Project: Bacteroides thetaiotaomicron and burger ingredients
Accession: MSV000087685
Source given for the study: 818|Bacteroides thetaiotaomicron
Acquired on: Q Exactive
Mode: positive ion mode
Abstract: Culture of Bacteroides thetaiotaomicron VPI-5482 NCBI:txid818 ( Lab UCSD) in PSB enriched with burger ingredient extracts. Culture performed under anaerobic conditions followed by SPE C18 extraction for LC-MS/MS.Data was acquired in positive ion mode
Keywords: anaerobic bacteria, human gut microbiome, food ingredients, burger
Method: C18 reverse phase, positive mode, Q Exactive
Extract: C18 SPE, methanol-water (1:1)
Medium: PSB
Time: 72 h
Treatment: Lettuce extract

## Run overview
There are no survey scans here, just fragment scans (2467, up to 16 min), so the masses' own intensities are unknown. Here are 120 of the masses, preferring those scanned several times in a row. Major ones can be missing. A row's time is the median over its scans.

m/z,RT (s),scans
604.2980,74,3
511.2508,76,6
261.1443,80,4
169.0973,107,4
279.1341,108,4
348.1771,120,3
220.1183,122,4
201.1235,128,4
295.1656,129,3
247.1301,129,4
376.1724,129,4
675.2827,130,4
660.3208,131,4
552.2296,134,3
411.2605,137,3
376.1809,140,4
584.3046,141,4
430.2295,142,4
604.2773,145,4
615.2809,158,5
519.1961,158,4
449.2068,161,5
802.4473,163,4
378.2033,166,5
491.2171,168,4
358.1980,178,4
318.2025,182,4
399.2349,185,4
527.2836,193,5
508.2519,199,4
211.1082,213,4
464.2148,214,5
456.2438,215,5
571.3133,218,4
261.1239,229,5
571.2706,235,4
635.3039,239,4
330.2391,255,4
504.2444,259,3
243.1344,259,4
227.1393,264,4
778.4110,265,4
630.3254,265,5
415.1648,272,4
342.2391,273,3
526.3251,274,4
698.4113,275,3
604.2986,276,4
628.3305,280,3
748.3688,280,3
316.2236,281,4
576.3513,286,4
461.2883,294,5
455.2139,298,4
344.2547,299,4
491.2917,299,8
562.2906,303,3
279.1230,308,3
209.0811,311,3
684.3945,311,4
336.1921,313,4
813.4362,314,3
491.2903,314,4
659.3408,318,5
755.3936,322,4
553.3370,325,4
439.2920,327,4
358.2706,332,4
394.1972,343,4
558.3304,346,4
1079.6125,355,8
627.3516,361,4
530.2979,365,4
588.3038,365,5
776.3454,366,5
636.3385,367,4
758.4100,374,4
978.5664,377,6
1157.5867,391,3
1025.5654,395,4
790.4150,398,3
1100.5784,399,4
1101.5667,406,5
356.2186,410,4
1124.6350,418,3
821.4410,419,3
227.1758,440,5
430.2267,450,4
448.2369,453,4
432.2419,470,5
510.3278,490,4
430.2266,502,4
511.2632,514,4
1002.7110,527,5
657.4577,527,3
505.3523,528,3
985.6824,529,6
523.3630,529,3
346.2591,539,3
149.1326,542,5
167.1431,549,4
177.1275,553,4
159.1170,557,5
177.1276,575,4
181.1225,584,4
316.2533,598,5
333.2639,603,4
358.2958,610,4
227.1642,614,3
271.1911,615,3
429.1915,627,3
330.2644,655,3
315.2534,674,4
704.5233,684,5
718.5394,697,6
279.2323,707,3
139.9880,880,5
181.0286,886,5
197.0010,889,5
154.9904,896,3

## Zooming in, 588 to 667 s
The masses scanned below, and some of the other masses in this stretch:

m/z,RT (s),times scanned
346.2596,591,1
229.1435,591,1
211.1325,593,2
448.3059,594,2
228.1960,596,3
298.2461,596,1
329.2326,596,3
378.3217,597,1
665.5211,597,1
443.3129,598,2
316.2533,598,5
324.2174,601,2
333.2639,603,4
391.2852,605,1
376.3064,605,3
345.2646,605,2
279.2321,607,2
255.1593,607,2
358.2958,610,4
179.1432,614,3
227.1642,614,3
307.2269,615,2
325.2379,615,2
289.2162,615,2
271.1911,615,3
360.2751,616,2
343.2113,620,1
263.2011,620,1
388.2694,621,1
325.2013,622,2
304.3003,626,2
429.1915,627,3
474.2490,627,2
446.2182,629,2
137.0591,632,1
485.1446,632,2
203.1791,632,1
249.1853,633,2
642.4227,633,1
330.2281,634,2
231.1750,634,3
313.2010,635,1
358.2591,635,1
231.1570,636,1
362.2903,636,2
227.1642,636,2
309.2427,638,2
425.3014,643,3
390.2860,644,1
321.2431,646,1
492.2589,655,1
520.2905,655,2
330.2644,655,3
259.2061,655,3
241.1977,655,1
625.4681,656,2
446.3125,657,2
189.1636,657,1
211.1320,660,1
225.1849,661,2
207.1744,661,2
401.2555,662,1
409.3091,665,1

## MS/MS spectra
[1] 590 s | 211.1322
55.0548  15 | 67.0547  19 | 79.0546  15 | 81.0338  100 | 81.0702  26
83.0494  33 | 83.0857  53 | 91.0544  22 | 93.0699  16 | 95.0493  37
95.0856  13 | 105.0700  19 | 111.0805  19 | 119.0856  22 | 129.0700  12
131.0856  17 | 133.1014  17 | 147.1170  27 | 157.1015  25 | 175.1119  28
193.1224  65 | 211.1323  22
Losses from the precursor: H2O to 193.1224, 2 H2O to 175.1119, 3 H2O to 157.1015, CH2O2 + H2O to 147.1170. Fragments with one fitting formula: 147.1170 C11H15+, 133.1014 C10H13+, 119.0856 C9H11+, 111.0805 C7H11O+, 105.0700 C8H9+, 95.0856 C7H11+, 95.0493 C6H7O+, 93.0699 C7H9+, 91.0544 C7H7+, 83.0857 C6H11+, 83.0494 C5H7O+, 81.0702 C6H9+, 81.0338 C5H5O+, 79.0546 C6H7+, 67.0547 C5H7+, 55.0548 C4H7+.

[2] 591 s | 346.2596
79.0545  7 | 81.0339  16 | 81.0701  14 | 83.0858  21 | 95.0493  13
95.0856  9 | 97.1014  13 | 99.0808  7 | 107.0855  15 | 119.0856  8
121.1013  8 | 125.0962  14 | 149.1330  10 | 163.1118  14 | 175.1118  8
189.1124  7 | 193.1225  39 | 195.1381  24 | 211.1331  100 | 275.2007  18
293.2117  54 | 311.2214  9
Ion C18H36NO5+, likely [M+NH4]+ of C18H32O5; structure open. Estimated probability 0.96.
Fragment ions: 79.0545 C6H7+; 81.0339 C5H5O+; 81.0701 C6H9+; 83.0858 C6H11+; 95.0493 C6H7O+; 95.0856 C7H11+; 97.1014 C7H13+; 99.0808 C6H11O+; 107.0855 C8H11+; 119.0856 C9H11+; 121.1013 C9H13+; 125.0962 C8H13O+; 149.1330 C11H17+; 163.1118 C11H15O+; 175.1118 C12H15O+; 189.1124 C9H17O4+; 275.2007 C18H27O2+; 293.2117 C18H29O3+ (loss of 2 H2O + NH3); 311.2214 C18H31O4+ (loss of H2O + NH3)

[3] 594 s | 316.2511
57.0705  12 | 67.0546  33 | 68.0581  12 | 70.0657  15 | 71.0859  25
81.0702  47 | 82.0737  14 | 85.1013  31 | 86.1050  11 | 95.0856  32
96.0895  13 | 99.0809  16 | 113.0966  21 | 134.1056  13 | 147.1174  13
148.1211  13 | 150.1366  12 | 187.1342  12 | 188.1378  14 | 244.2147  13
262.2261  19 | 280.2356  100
Fragments with one fitting formula: 113.0966 C7H13O+, 99.0809 C6H11O+, 95.0856 C7H11+, 85.1013 C6H13+, 81.0702 C6H9+, 71.0859 C5H11+, 70.0657 C4H8N+, 67.0546 C5H7+, 57.0705 C4H9+.

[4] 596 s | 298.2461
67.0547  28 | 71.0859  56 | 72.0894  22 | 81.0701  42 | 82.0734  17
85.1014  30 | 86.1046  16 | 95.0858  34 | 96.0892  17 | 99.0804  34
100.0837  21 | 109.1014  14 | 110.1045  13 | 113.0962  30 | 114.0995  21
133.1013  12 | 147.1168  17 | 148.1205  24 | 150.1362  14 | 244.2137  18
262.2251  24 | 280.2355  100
Ion formula C18H33O3+; adduct and structure open. What was isolated is the M+1 isotope of that ion.

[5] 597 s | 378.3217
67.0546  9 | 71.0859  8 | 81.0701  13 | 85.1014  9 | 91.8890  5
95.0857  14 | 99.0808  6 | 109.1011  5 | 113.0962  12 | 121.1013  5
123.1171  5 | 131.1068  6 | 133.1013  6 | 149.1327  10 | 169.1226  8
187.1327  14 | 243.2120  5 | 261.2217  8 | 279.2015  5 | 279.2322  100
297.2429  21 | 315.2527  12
Ion C20H44NO5+, likely [M+NH4]+ of C20H40O5; structure open. Estimated probability 0.81. Likely class: Fatty Acyls.
Fragment ions: 67.0546 C5H7+; 71.0859 C5H11+; 81.0701 C6H9+; 85.1014 C6H13+; 95.0857 C7H11+; 99.0808 C6H11O+; 109.1011 C8H13+; 113.0962 C7H13O+; 121.1013 C9H13+; 123.1171 C9H15+; 131.1068 C7H15O2+; 133.1013 C10H13+; 149.1327 C11H17+; 169.1226 C10H17O2+; 187.1327 C10H19O3+; 261.2217 C18H29O+; 279.2322 C18H31O2+; 297.2429 C18H33O3+; 315.2527 C18H35O4+

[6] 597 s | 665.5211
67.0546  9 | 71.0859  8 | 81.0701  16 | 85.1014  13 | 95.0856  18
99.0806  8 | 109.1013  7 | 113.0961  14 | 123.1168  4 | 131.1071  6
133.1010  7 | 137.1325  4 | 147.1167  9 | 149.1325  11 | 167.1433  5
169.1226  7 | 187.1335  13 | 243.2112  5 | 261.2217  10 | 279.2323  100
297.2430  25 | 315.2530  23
Ion formula probably C36H73O10+. Estimated probability 0.77.
Fragment ions: 67.0546 C5H7+; 71.0859 C5H11+; 81.0701 C6H9+; 85.1014 C6H13+; 95.0856 C7H11+; 99.0806 C6H11O+; 109.1013 C8H13+; 113.0961 C7H13O+; 123.1168 C9H15+; 131.1071 C7H15O2+; 133.1010 C10H13+; 137.1325 C10H17+; 147.1167 C11H15+; 149.1325 C11H17+; 167.1433 C11H19O+; 169.1226 C10H17O2+; 187.1335 C10H19O3+; 243.2112 C18H27+; 261.2217 C18H29O+; 279.2323 C18H31O2+; 297.2430 C18H33O3+; 315.2530 C18H35O4+

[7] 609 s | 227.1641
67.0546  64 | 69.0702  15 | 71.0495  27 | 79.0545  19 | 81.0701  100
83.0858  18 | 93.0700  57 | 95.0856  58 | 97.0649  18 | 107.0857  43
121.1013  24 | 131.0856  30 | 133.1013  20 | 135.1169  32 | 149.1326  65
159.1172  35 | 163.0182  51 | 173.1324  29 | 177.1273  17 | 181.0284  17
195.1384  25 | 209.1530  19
Losses from the precursor: H2O to 209.1530, CH4O to 195.1384, 3 H2O to 173.1324. Fragments with one fitting formula: 149.1326 C11H17+, 135.1169 C10H15+, 121.1013 C9H13+, 107.0857 C8H11+, 97.0649 C6H9O+, 95.0856 C7H11+, 93.0700 C7H9+, 83.0858 C6H11+, 81.0701 C6H9+, 79.0545 C6H7+, 71.0495 C4H7O+, 69.0702 C5H9+, 67.0546 C5H7+.

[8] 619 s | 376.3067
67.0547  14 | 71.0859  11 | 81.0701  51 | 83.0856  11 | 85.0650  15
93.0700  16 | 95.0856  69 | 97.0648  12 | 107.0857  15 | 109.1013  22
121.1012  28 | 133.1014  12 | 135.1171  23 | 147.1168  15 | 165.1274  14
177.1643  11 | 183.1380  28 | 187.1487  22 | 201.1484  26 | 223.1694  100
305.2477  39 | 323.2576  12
Ion C20H42NO5+, likely [M+NH4]+ of C20H38O5; structure open. Estimated probability 0.77.
Fragment ions: 67.0547 C5H7+; 71.0859 C5H11+; 81.0701 C6H9+; 83.0856 C6H11+; 85.0650 C5H9O+; 93.0700 C7H9+; 95.0856 C7H11+; 97.0648 C6H9O+; 107.0857 C8H11+; 109.1013 C8H13+; 121.1012 C9H13+; 133.1014 C10H13+; 135.1171 C10H15+; 147.1168 C11H15+; 165.1274 C11H17O+; 177.1643 C13H21+; 183.1380 C11H19O2+; 187.1487 C14H19+; 201.1484 C11H21O3+; 305.2477 C20H33O2+; 323.2576 C20H35O3+ (loss of 2 H2O + NH3)

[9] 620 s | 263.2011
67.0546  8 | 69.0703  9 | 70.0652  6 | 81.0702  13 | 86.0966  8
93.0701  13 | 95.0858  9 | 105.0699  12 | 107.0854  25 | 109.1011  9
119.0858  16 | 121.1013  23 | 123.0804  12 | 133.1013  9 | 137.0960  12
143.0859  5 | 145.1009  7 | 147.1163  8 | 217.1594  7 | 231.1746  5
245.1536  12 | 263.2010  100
Losses from the precursor: CH4O to 231.1746, C2H6O to 217.1594. Fragments with one fitting formula: 145.1009 C11H13+, 137.0960 C9H13O+, 133.1013 C10H13+, 123.0804 C8H11O+, 121.1013 C9H13+, 119.0858 C9H11+, 109.1011 C8H13+, 107.0854 C8H11+, 105.0699 C8H9+, 95.0858 C7H11+, 93.0701 C7H9+, 86.0966 C5H12N+, 81.0702 C6H9+, 70.0652 C4H8N+, 69.0703 C5H9+, 67.0546 C5H7+.

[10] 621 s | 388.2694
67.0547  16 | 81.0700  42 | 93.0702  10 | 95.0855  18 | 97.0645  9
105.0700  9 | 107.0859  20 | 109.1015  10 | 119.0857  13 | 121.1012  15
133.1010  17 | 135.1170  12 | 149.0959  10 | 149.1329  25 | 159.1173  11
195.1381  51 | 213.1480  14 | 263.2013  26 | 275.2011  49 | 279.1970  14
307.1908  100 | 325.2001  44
Ion formula probably C20H38NO6+. This ion alone may not settle the call. Estimated probability 0.87.
Fragment ions: 67.0547 C5H7+; 81.0700 C6H9+; 93.0702 C7H9+; 95.0855 C7H11+; 97.0645 C6H9O+; 105.0700 C8H9+; 107.0859 C8H11+; 109.1015 C8H13+; 119.0857 C9H11+; 121.1012 C9H13+; 133.1010 C10H13+; 135.1170 C10H15+; 149.0959 C10H13O+; 149.1329 C11H17+; 159.1173 C12H15+; 195.1381 C12H19O2+; 213.1480 C12H21O3+; 263.2013 C17H27O2+; 275.2011 C18H27O2+; 307.1908 C18H27O4+; 325.2001 C18H29O5+

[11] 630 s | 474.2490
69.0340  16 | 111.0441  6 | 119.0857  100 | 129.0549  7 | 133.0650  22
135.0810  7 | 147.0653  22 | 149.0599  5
Ion formula probably C26H36NO7+. This ion alone may not settle the call. Estimated probability 0.70.
Fragment ions: 69.0340 C4H5O+; 111.0441 C6H7O2+; 119.0857 C9H11+; 129.0549 C6H9O3+; 133.0650 C9H9O+; 135.0810 C9H11O+; 147.0653 C6H11O4+; 149.0599 C9H9O2+

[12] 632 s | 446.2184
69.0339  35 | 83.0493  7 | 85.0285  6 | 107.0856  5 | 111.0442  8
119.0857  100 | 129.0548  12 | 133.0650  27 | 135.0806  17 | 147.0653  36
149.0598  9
Ion formula probably C24H32NO7+. This ion alone may not settle the call. Estimated probability 0.80.
Fragment ions: 69.0339 C4H5O+; 83.0493 C5H7O+; 85.0285 C4H5O2+; 107.0856 C8H11+; 111.0442 C6H7O2+; 119.0857 C9H11+; 129.0548 C6H9O3+; 133.0650 C9H9O+; 135.0806 C9H11O+; 147.0653 C6H11O4+; 149.0598 C9H9O2+

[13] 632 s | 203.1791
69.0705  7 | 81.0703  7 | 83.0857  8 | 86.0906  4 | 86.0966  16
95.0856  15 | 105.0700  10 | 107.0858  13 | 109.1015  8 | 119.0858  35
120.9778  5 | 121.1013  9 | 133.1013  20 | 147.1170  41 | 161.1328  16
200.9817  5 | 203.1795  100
Losses from the precursor: C3H6 to 161.1328, C4H8 to 147.1170. Fragments with one fitting formula: 161.1328 C12H17+, 147.1170 C11H15+, 133.1013 C10H13+, 121.1013 C9H13+, 119.0858 C9H11+, 109.1015 C8H13+, 107.0858 C8H11+, 105.0700 C8H9+, 95.0856 C7H11+, 83.0857 C6H11+, 81.0703 C6H9+, 69.0705 C5H9+.

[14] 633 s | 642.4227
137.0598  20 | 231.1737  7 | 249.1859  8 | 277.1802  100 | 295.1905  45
Ion C34H60NO10+, likely [2M+NH4]+ of C17H28O5; structure open. This ion alone may not settle the call. Estimated probability 0.87.
Fragment ions: 137.0598 C8H9O2+; 231.1737 C16H23O+; 249.1859 C16H25O2+; 277.1802 C17H25O3+; 295.1905 C17H27O4+

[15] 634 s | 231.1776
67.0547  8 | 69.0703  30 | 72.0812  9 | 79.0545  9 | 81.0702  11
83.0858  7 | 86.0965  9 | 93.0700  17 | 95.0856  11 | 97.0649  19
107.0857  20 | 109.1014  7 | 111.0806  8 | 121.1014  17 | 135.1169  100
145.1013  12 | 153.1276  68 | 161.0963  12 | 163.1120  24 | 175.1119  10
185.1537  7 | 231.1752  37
Candidate ion formulas, none certain: C13H27OS+, score 0.71. If right, neutral C13H26OS, [M+H]+. Assuming C13H27OS+: assigned product ions: 153.1276 C10H17O+, 135.1169 C10H15+, 121.1014 C9H13+, 111.0806 C7H11O+, 109.1014 C8H13+, 107.0857 C8H11+, 97.0649 C6H9O+, 95.0856 C7H11+, 93.0700 C7H9+, 83.0858 C6H11+, 81.0702 C6H9+, 79.0545 C6H7+, 69.0703 C5H9+, 67.0547 C5H7+.

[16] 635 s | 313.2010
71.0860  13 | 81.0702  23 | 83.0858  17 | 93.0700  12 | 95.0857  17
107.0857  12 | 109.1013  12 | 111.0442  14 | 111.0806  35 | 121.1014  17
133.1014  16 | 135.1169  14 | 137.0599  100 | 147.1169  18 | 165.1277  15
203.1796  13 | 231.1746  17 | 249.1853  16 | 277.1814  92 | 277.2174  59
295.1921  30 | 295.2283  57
Comes out with scan 14, and together they fit one molecule, C17H28O5, as [2M+NH4]+ there and [M+H]+ here. So this ion is probably C17H29O5+.
Fragment ions: 71.0860 C5H11+; 81.0702 C6H9+; 83.0858 C6H11+; 93.0700 C7H9+; 95.0857 C7H11+; 107.0857 C8H11+; 109.1013 C8H13+; 111.0442 C6H7O2+; 111.0806 C7H11O+; 121.1014 C9H13+; 133.1014 C10H13+; 135.1169 C10H15+; 137.0599 C8H9O2+; 147.1169 C11H15+; 165.1277 C11H17O+; 203.1796 C15H23+; 231.1746 C16H23O+; 249.1853 C16H25O2+ (loss of CH2O2 + H2O)

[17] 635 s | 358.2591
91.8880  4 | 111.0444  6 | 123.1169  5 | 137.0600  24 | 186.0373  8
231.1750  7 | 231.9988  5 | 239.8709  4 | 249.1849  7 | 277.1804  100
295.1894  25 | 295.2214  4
[M+NH4]+ of C19H32O5; a weak lead is COC(=O)CCCCCCCCCCC1(OC)OC(=O)C(C)=C1C or something close to it. Estimated probability 0.58.
Fragment ions: 111.0444 C6H7O2+; 123.1169 C9H15+; 137.0600 C8H9O2+; 231.1750 C16H23O+; 249.1849 C16H25O2+; 277.1804 C17H25O3+

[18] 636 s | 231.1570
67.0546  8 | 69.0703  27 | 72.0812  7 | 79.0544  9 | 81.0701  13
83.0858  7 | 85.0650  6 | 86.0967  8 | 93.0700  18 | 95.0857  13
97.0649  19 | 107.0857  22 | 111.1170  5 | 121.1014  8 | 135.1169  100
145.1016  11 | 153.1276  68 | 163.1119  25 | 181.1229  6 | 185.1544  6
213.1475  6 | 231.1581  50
Fragments with one fitting formula: 86.0967 C5H12N+, 72.0812 C4H10N+.

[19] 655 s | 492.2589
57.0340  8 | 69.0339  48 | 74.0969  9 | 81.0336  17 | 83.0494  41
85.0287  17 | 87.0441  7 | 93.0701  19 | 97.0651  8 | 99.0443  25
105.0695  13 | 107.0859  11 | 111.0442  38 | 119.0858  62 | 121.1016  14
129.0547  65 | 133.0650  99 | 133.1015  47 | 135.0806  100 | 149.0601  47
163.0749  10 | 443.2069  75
Ion C26H38NO8+, likely [M+NH4]+ of C26H34O8; structure open. Estimated probability 0.85.
Fragment ions: 57.0340 C3H5O+; 69.0339 C4H5O+; 81.0336 C5H5O+; 83.0494 C5H7O+; 85.0287 C4H5O2+; 87.0441 C4H7O2+; 93.0701 C7H9+; 97.0651 C6H9O+; 99.0443 C5H7O2+; 105.0695 C8H9+; 107.0859 C8H11+; 111.0442 C6H7O2+; 119.0858 C9H11+; 121.1016 C9H13+; 129.0547 C6H9O3+; 133.0650 C9H9O+; 133.1015 C10H13+; 135.0806 C9H11O+; 149.0601 C9H9O2+; 163.0749 C10H11O2+; 443.2069 C25H31O7+

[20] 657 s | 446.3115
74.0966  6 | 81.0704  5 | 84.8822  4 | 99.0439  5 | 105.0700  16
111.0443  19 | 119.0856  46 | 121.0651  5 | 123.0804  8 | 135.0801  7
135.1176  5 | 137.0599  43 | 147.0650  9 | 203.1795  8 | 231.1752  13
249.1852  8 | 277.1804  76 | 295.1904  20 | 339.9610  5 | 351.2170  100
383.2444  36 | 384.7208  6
Fragments with one fitting formula: 123.0804 C8H11O+, 119.0856 C9H11+, 111.0443 C6H7O2+, 105.0700 C8H9+, 99.0439 C5H7O2+, 74.0966 C4H12N+. Candidate ion formulas, none certain: C23H44NO7+, score 0.44.

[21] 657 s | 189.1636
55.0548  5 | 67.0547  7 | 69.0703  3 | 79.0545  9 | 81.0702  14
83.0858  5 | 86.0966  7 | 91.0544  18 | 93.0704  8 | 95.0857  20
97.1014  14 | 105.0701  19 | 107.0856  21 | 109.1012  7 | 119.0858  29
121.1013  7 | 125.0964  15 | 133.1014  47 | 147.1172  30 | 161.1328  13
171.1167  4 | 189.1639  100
Losses from the precursor: C2H4 to 161.1328, C3H6 to 147.1172, C4H8 to 133.1014, C5H8 to 121.1013. Fragments with one fitting formula: 161.1328 C12H17+, 147.1172 C11H15+, 133.1014 C10H13+, 121.1013 C9H13+, 119.0858 C9H11+, 109.1012 C8H13+, 107.0856 C8H11+, 105.0701 C8H9+, 97.1014 C7H13+, 95.0857 C7H11+, 93.0704 C7H9+, 91.0544 C7H7+, 83.0858 C6H11+, 81.0702 C6H9+, 79.0545 C6H7+, 69.0703 C5H9+, 67.0547 C5H7+, 55.0548 C4H7+.

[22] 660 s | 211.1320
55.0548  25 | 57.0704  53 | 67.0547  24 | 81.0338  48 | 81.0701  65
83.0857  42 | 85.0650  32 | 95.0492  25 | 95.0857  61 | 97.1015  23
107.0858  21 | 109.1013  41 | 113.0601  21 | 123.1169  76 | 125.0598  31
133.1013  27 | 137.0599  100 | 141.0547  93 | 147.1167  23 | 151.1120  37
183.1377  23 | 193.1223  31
Losses from the precursor: H2O to 193.1223, CO to 183.1377, C2H4O2 to 151.1120, CH2O2 + H2O to 147.1167. Fragments with one fitting formula: 151.1120 C10H15O+, 147.1167 C11H15+, 141.0547 C7H9O3+, 133.1013 C10H13+, 125.0598 C7H9O2+, 123.1169 C9H15+, 113.0601 C6H9O2+, 109.1013 C8H13+, 107.0858 C8H11+, 97.1015 C7H13+, 95.0857 C7H11+, 95.0492 C6H7O+, 85.0650 C5H9O+, 83.0857 C6H11+, 81.0701 C6H9+, 81.0338 C5H5O+, 67.0547 C5H7+, 57.0704 C4H9+, 55.0548 C4H7+.

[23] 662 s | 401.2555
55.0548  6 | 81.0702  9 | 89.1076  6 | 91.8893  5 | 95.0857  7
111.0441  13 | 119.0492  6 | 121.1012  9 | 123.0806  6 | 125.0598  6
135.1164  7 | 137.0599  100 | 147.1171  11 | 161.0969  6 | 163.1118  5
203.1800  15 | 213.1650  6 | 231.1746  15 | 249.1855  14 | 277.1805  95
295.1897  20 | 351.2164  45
Fragments with one fitting formula: 163.1118 C11H15O+, 147.1171 C11H15+, 135.1164 C10H15+, 125.0598 C7H9O2+, 123.0806 C8H11O+, 121.1012 C9H13+, 111.0441 C6H7O2+, 95.0857 C7H11+, 89.1076 C4H13N2+, 81.0702 C6H9+, 55.0548 C4H7+.

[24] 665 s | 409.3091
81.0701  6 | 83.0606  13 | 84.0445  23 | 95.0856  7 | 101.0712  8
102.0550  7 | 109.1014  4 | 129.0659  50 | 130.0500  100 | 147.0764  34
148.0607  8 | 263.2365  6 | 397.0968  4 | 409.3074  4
Fragments with one fitting formula: 148.0607 C5H10NO4+, 147.0764 C5H11N2O3+, 130.0500 C5H8NO3+, 129.0659 C5H9N2O2+, 102.0550 C4H8NO2+, 101.0712 C4H9N2O+, 95.0856 C7H11+, 84.0445 C4H6NO+, 83.0606 C4H7N2+, 81.0701 C6H9+. Candidate ion formulas, none certain: C20H45N2O4S+, score 0.47.

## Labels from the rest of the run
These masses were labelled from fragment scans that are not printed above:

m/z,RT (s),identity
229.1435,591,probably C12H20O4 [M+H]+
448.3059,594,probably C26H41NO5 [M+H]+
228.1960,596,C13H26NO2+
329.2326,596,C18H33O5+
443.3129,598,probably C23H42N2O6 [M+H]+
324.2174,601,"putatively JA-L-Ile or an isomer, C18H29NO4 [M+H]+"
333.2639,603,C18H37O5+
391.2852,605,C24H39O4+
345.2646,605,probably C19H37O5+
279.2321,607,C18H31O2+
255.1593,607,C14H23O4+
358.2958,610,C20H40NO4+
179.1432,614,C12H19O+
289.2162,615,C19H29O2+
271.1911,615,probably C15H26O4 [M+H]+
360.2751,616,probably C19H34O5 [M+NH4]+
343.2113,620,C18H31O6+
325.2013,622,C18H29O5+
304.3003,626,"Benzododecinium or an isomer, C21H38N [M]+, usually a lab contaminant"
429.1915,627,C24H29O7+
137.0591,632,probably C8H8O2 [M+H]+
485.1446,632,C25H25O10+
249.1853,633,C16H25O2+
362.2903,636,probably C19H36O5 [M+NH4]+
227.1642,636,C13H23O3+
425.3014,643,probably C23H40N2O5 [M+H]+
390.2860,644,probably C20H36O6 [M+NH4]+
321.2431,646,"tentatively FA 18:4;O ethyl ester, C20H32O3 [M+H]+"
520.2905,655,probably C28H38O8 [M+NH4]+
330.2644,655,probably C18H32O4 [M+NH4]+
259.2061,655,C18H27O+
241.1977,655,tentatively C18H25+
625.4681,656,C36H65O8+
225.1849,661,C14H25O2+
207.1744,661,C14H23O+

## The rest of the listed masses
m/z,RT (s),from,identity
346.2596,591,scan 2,probably C18H32O5 [M+NH4]+
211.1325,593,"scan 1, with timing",probably [M+H-H2O]+ of the molecule that gives 229.1435 (C12H20O4)
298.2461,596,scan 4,perhaps an isotope peak of C18H33O3+
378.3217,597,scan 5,probably C20H40O5 [M+NH4]+
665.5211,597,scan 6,tentatively C36H73O10+
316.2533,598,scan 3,unlabelled
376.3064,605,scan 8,probably C20H38O5 [M+NH4]+
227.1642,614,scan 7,unlabelled
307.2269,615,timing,probably [M+H-2H2O]+ of the molecule that gives 360.2751 (C19H34O5)
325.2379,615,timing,probably [M+H-H2O]+ of the molecule that gives 360.2751 (C19H34O5)
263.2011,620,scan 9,unlabelled
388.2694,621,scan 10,tentatively C20H38NO6+
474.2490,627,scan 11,tentatively C26H36NO7+
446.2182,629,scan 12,tentatively C24H32NO7+
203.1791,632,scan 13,unlabelled
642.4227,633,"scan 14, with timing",probably [2M+NH4]+ of the molecule that gives 313.2010 (C17H28O5)
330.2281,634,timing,probably [M+NH4]+ of the molecule that gives 313.2010 (C17H28O5)
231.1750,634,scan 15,unlabelled
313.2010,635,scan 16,probably C17H28O5 [M+H]+
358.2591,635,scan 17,"tentatively COC(=O)CCCCCCCCCCC1(OC)OC(=O)C(C)=C1C or an isomer, C19H32O5 [M+NH4]+"
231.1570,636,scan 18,unlabelled
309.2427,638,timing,probably [M+H-2H2O]+ of the molecule that gives 362.2903 (C19H36O5)
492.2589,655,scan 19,probably C26H34O8 [M+NH4]+
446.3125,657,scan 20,unlabelled
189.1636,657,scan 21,unlabelled
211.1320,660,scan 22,unlabelled
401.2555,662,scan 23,unlabelled
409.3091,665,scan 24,unlabelled

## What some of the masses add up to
- At 591 s, 2 masses probably come from one molecule, C12H20O4: 229.1435 [M+H]+ and 211.1325 [M+H-H2O]+.
- At 616 s, 3 masses probably come from one molecule, C19H34O5: 360.2751 [M+NH4]+, 325.2379 [M+H-H2O]+ and 307.2269 [M+H-2H2O]+.
- At 635 s, 3 masses probably come from one molecule, C17H28O5: 313.2010 [M+H]+, 330.2281 [M+NH4]+ and 642.4227 [2M+NH4]+.
- At 636 s, 2 masses probably come from one molecule, C19H36O5: 362.2903 [M+NH4]+ and 309.2427 [M+H-2H2O]+.